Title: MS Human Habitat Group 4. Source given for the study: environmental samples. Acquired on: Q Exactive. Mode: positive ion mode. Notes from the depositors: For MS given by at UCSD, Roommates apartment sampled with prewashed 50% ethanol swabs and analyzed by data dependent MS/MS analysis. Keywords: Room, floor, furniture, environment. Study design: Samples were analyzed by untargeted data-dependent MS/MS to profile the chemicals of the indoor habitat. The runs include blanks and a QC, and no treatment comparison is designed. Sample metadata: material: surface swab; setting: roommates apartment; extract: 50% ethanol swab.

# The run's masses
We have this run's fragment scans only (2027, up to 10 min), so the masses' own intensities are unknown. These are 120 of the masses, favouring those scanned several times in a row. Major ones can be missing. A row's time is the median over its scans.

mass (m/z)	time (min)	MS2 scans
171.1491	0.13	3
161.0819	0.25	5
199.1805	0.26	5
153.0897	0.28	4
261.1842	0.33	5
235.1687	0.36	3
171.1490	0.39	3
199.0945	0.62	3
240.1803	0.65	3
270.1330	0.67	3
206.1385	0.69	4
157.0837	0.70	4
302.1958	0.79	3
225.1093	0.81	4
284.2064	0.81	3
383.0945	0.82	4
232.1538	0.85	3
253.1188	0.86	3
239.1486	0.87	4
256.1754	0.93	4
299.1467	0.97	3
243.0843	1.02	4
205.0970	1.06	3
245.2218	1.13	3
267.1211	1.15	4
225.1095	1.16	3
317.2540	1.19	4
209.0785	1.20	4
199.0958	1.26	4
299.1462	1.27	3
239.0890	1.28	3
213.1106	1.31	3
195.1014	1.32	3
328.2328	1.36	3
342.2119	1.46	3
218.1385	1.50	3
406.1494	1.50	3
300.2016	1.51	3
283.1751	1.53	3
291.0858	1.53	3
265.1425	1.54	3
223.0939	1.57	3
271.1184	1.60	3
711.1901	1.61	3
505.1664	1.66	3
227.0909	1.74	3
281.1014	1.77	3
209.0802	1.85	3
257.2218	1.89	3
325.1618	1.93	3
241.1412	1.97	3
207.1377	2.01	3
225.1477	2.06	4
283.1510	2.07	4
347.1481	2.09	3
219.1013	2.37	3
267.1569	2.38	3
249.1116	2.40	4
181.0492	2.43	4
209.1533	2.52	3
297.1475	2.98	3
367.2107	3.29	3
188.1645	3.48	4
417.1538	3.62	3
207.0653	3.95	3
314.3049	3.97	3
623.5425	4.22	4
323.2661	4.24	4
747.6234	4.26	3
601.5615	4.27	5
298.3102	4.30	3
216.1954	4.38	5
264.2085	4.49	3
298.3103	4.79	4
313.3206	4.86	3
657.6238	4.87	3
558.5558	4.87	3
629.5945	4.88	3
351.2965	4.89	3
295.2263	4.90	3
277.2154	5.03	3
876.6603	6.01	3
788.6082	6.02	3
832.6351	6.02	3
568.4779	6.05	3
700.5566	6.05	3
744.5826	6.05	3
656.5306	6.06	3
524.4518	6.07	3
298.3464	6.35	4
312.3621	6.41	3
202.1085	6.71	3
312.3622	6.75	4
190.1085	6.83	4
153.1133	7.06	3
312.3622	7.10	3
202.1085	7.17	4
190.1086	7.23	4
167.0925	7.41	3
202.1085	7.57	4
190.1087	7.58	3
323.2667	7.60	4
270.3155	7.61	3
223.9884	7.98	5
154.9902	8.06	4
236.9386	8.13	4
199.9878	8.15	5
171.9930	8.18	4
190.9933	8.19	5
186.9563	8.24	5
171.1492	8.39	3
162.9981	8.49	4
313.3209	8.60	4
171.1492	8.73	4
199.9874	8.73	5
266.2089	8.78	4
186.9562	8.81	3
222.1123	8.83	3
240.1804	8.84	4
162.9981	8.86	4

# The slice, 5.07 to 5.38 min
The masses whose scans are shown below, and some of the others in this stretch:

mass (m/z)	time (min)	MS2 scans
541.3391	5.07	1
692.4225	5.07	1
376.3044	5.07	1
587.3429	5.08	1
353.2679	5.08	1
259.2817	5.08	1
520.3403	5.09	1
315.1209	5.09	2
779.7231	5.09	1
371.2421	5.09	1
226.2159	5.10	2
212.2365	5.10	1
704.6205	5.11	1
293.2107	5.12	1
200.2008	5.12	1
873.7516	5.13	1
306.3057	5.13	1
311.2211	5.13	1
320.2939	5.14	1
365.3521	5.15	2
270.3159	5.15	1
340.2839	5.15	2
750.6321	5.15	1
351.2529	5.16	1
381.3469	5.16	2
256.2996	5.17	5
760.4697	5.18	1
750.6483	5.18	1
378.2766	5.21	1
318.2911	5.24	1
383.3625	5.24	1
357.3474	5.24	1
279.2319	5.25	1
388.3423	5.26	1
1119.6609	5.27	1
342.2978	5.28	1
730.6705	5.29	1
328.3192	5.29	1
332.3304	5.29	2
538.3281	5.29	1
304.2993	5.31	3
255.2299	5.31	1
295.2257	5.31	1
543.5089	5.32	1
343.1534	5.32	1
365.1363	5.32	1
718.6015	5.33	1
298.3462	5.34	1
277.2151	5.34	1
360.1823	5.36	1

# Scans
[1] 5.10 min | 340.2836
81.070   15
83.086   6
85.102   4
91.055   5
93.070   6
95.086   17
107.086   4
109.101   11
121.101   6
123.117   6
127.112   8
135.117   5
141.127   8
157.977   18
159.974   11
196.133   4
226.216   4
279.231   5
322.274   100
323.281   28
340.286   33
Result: Likely the lipid NAE 18:2;O (C20H37NO3, [M+H]+).
Fragment ions: 81.070 C6H9+; 83.086 C6H11+; 85.102 C6H13+; 91.055 C7H7+; 93.070 C7H9+; 95.086 C7H11+; 107.086 C8H11+; 109.101 C8H13+; 121.101 C9H13+; 123.117 C9H15+; 127.112 C8H15O+; 135.117 C10H15+; 141.127 C9H17O+; 196.133 C11H18NO2+; 226.216 C14H28NO+; 279.231 C18H31O2+; 322.274 C20H36NO2+; 340.286 C20H38NO3+ (precursor)

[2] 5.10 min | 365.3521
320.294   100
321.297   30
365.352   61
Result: Likely N-[3-(dimethylamino)propyl]octadeca-9,12-dienamide, CCCCCC=CCC=CCCCCCCCC(=O)NCCCN(C)C or a close isomer (C23H44N2O, [M+H]+).
Fragment ions: 320.294 C21H38NO+; 365.352 C23H45N2O+ (precursor)

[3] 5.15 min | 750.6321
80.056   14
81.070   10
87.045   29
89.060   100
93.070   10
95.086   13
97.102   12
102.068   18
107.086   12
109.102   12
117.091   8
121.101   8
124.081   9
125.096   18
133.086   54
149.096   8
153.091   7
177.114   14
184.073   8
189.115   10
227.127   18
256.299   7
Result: By mass alone: 153.091 C9H13O2+, 149.096 C10H13O+, 133.086 C6H13O3+, 125.096 C8H13O+, 121.101 C9H13+, 117.091 C6H13O2+, 109.102 C8H13+, 107.086 C8H11+, 97.102 C7H13+, 95.086 C7H11+, 93.070 C7H9+, 89.060 C4H9O2+, 87.045 C4H7O2+, 81.070 C6H9+. Commonly read as 133.086 (polyethylene glycol unit), 89.060 (polyethylene glycol unit), though other structures fit.

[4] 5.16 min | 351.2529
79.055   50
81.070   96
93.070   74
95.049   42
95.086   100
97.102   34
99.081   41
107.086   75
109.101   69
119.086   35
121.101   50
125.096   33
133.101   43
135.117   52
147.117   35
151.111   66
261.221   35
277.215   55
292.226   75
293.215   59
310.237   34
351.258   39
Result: C21H35O4+; most likely C21H34O4 as [M+H]+. No structure assigned.
Fragment ions: 79.055 C6H7+; 81.070 C6H9+; 93.070 C7H9+; 95.049 C6H7O+; 95.086 C7H11+; 97.102 C7H13+; 99.081 C6H11O+; 107.086 C8H11+; 109.101 C8H13+; 119.086 C9H11+; 121.101 C9H13+; 125.096 C8H13O+; 133.101 C10H13+; 135.117 C10H15+; 147.117 C11H15+; 151.111 C10H15O+; 261.221 C18H29O+; 277.215 C18H29O2+

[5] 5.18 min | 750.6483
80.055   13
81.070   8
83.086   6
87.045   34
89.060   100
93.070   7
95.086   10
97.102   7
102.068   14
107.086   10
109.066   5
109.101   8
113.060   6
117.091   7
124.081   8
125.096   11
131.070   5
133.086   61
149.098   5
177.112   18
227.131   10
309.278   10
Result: By mass alone: 133.086 C6H13O3+, 131.070 C6H11O3+, 125.096 C8H13O+, 117.091 C6H13O2+, 113.060 C6H9O2+, 109.101 C8H13+, 107.086 C8H11+, 97.102 C7H13+, 95.086 C7H11+, 93.070 C7H9+, 89.060 C4H9O2+, 87.045 C4H7O2+, 83.086 C6H11+, 81.070 C6H9+. Commonly read as 133.086 (polyethylene glycol unit), 89.060 (polyethylene glycol unit), though other structures fit.

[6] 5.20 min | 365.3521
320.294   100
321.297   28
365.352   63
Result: Likely N-[3-(dimethylamino)propyl]octadeca-9,12-dienamide, CCCCCC=CCC=CCCCCCCCC(=O)NCCCN(C)C or a close isomer (C23H44N2O, [M+H]+). Likely class: Fatty Acyls.
Fragment ions: 320.294 C21H38NO+; 365.352 C23H45N2O+ (precursor)

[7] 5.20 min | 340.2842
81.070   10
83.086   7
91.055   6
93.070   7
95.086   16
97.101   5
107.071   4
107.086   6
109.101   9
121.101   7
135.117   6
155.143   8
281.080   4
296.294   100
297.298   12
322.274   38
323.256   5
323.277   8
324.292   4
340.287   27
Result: Ion formula C20H38NO3+; adduct and structure open.
Fragment ions: 81.070 C6H9+; 83.086 C6H11+; 91.055 C7H7+; 93.070 C7H9+; 95.086 C7H11+; 97.101 C7H13+; 107.071 C4H11O3+; 107.086 C8H11+; 109.101 C8H13+; 121.101 C9H13+; 135.117 C10H15+; 155.143 C10H19O+; 296.294 C19H38NO+; 322.274 C20H36NO2+; 340.287 C20H38NO3+ (precursor)

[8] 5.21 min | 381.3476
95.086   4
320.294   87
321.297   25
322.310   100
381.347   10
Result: Tentatively CCCCCC=CCC=CCCCCCCCC(=O)NCCC[N+](C)(C)[O-] or a related isomer (C23H44N2O2, [M+H]+). This scan alone may not settle the call.
Fragment ions: 95.086 C7H11+; 320.294 C21H38NO+; 322.310 C21H40NO+; 381.347 C23H45N2O2+ (precursor)

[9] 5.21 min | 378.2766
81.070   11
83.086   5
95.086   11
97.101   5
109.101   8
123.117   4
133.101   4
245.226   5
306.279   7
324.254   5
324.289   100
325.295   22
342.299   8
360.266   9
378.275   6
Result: Ion formula probably C21H41KNO2+. Another ion of the same compound would help confirm this.
Fragment ions: 81.070 C6H9+; 83.086 C6H11+; 95.086 C7H11+; 97.101 C7H13+; 109.101 C8H13+; 123.117 C9H15+; 133.101 C10H13+; 245.226 C18H29+; 306.279 C20H36NO+; 324.289 C20H38NO2+; 360.266 C21H39KNO+; 378.275 C21H41KNO2+ (precursor)

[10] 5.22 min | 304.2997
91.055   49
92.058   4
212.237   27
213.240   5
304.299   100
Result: Benzododecinium, CCCCCCCCCCCC[N+](C)(C)Cc1ccccc1 or a close isomer (C21H38N, [M]+).
Fragment ions: 91.055 C7H7+; 212.237 C14H30N+; 304.299 C21H38N+ (precursor)

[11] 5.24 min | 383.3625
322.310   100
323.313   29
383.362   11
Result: C23H47N2O2+; most likely C23H46N2O2 as [M+H]+. No structure assigned.
Fragment ions: 322.310 C21H40NO+; 383.362 C23H47N2O2+ (precursor)
Chance of each structure for C23H46N2O2 [M+H]+: CCCCCCCCC=CCCCCCCCC(=O)NCCC[N+](C)(C)[O-] (0.34); other (0.66)

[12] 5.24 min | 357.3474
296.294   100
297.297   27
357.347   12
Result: Tentatively 3-(hexadecanoylamino)-N,N-dimethylpropan-1-amine oxide, CCCCCCCCCCCCCCCC(=O)NCCC[N+](C)(C)[O-] or a related isomer (C21H44N2O2, [M+H]+).
Fragment ions: 296.294 C19H38NO+; 357.347 C21H45N2O2+ (precursor)

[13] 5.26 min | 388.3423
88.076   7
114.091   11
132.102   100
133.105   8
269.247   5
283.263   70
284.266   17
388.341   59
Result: Likely 2-[bis(2-hydroxyethyl)amino]ethyl hexadecanoate, CCCCCCCCCCCCCCCC(=O)OCCN(CCO)CCO or a close isomer (C22H45NO4, [M+H]+).
Fragment ions: 88.076 C4H10NO+; 114.091 C6H12NO+; 132.102 C6H14NO2+; 269.247 C17H33O2+; 283.263 C18H35O2+; 388.341 C22H46NO4+ (precursor)

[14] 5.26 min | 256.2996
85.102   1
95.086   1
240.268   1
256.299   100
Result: Ion formula C17H38N+; adduct and structure open. Likely class: Organonitrogen compounds.
Fragment ions: 85.102 C6H13+; 240.268 C16H34N+; 256.299 C17H38N+ (precursor)

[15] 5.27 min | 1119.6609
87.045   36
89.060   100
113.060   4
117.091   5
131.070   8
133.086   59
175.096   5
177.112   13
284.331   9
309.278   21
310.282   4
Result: By mass alone: 133.086 C6H13O3+, 131.070 C6H11O3+, 89.060 C4H9O2+, 87.045 C4H7O2+. Commonly read as 133.086 (polyethylene glycol unit), 89.060 (polyethylene glycol unit), though other structures fit.

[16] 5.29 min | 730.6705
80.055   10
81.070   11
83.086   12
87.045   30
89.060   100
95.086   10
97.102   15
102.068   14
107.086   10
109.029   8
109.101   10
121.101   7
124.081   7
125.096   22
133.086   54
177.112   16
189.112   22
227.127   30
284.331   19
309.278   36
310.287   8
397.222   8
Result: By mass alone: 133.086 C6H13O3+, 125.096 C8H13O+, 121.101 C9H13+, 109.101 C8H13+, 109.029 C6H5O2+, 107.086 C8H11+, 97.102 C7H13+, 95.086 C7H11+, 89.060 C4H9O2+, 87.045 C4H7O2+, 83.086 C6H11+, 81.070 C6H9+. Commonly read as 133.086 (polyethylene glycol unit), 89.060 (polyethylene glycol unit), though other structures fit.

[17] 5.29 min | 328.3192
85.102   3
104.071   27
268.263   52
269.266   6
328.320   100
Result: Ion formula C20H42NO2+; adduct and structure open.
Fragment ions: 85.102 C6H13+; 104.071 C4H10NO2+; 268.263 C17H34NO+; 328.320 C20H42NO2+ (precursor)

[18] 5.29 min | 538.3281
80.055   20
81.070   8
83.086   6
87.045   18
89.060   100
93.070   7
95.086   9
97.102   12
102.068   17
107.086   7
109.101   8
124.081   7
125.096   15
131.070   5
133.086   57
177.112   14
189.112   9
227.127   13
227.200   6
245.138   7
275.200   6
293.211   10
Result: Candidate ion formulas, none certain: C29H49NO6P+ 0.60. The first would be C29H48NO6P as [M+H]+. Under C29H49NO6P+: fragment formulas: 293.211 C18H29O3+, 275.200 C18H27O2+, 227.200 C14H27O2+, 131.070 C6H11O3+, 125.096 C8H13O+, 109.101 C8H13+, 107.086 C8H11+, 97.102 C7H13+, 95.086 C7H11+, 93.070 C7H9+, 87.045 C4H7O2+, 83.086 C6H11+, 81.070 C6H9+.

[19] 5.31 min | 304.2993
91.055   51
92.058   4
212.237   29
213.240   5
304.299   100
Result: Benzododecinium, CCCCCCCCCCCC[N+](C)(C)Cc1ccccc1 or a close isomer (C21H38N, [M]+).
Fragment ions: 91.055 C7H7+; 212.237 C14H30N+; 304.299 C21H38N+ (precursor)

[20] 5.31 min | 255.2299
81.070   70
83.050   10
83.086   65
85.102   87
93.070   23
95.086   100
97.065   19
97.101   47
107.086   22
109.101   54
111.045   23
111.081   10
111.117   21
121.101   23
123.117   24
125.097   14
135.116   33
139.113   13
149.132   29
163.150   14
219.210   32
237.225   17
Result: Neutral losses: 2 H2O to 219.210. By mass alone: 123.117 C9H15+, 111.117 C8H15+.

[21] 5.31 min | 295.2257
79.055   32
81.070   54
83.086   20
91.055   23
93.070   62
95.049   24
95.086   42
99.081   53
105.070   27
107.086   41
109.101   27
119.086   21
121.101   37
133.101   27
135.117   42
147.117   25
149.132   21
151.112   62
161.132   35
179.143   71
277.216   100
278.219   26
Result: Ion formula C18H31O3+; adduct and structure open.
Fragment ions: 79.055 C6H7+; 81.070 C6H9+; 83.086 C6H11+; 91.055 C7H7+; 93.070 C7H9+; 95.049 C6H7O+; 95.086 C7H11+; 99.081 C6H11O+; 105.070 C8H9+; 107.086 C8H11+; 109.101 C8H13+; 119.086 C9H11+; 121.101 C9H13+; 133.101 C10H13+; 135.117 C10H15+; 147.117 C11H15+; 149.132 C11H17+; 151.112 C10H15O+; 161.132 C12H17+; 179.143 C12H19O+; 277.216 C18H29O2+

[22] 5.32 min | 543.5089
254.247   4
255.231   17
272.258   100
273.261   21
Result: Ion formula probably C32H67N2O4+.
Fragment ions: 254.247 C16H32NO+; 255.231 C16H31O2+; 272.258 C16H34NO2+

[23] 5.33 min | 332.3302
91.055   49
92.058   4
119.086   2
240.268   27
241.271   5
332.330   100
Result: Benzyl-dimethyl-tetradecylammonium, CCCCCCCCCCCCCC[N+](C)(C)Cc1ccccc1 or a close isomer (C23H42N, [M]+).
Fragment ions: 91.055 C7H7+; 119.086 C9H11+; 240.268 C16H34N+; 332.330 C23H42N+ (precursor)
Chance of each structure for C23H42N [M]+: Benzyl-dimethyl-tetradecylammonium, CCCCCCCCCCCCCC[N+](C)(C)Cc1ccccc1 (0.48); other (0.52)

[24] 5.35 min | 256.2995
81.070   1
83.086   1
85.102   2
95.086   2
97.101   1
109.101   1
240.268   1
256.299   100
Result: Ion formula C17H38N+; adduct and structure open.
Fragment ions: 83.086 C6H11+; 85.102 C6H13+; 97.101 C7H13+; 240.268 C16H34N+; 256.299 C17H38N+ (precursor)

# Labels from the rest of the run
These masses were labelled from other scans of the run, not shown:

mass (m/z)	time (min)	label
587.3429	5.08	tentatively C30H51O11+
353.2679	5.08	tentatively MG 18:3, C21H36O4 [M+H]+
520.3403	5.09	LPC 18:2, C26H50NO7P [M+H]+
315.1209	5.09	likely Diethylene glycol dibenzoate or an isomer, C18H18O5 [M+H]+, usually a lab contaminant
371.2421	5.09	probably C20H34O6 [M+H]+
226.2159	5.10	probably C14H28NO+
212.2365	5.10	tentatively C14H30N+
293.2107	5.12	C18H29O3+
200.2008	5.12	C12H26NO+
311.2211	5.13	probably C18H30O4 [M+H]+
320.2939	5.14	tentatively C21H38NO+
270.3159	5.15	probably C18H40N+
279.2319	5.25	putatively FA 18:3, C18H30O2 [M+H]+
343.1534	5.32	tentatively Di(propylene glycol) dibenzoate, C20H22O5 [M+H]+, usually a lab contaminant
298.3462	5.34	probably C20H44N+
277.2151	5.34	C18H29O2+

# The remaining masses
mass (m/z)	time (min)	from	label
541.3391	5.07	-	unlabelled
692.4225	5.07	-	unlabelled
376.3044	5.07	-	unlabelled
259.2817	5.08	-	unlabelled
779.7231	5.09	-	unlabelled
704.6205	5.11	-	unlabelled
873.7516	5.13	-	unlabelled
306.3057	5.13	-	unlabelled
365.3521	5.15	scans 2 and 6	likely N-[3-(dimethylamino)propyl]octadeca-9,12-dienamide or an isomer, C23H44N2O [M+H]+
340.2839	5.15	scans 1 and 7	likely NAE 18:2;O, C20H37NO3 [M+H]+
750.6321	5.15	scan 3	unlabelled
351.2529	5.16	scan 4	probably C21H34O4 [M+H]+
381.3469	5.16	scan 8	tentatively CCCCCC=CCC=CCCCCCCCC(=O)NCCC[N+](C)(C)[O-] or an isomer, C23H44N2O2 [M+H]+, usually a lab contaminant
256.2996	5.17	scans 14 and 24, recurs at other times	C17H38N+ (perhaps background, or a peak's tail)
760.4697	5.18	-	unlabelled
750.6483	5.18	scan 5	unlabelled
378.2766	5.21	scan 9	tentatively C21H41KNO2+
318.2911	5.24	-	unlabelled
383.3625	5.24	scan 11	probably C23H46N2O2 [M+H]+
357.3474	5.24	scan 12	tentatively 3-(hexadecanoylamino)-N,N-dimethylpropan-1-amine oxide or an isomer, C21H44N2O2 [M+H]+, usually a lab contaminant
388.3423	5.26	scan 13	likely 2-[bis(2-hydroxyethyl)amino]ethyl hexadecanoate or an isomer, C22H45NO4 [M+H]+, usually a lab contaminant
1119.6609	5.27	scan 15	unlabelled
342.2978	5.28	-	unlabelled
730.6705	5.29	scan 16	unlabelled
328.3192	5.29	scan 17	C20H42NO2+
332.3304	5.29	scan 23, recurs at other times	Benzyl-dimethyl-tetradecylammonium or an isomer, C23H42N [M]+, usually a lab contaminant (perhaps background, or a peak's tail)
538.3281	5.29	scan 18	unlabelled
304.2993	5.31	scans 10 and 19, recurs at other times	Benzododecinium or an isomer, C21H38N [M]+, usually a lab contaminant (perhaps background, or a peak's tail)
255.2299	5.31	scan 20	unlabelled
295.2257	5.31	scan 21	C18H31O3+
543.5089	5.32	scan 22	tentatively C32H67N2O4+
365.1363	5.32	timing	probably [M+Na]+ of the molecule that gives 343.1534 (tentatively Di(propylene glycol) dibenzoate), usually a lab contaminant
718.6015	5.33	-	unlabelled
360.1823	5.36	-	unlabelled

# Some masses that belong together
- At 5.32 min, 2 masses probably come from one molecule, tentatively Di(propylene glycol) dibenzoate (C20H22O5), usually a lab contaminant: 343.1534 [M+H]+ and 365.1363 [M+Na]+.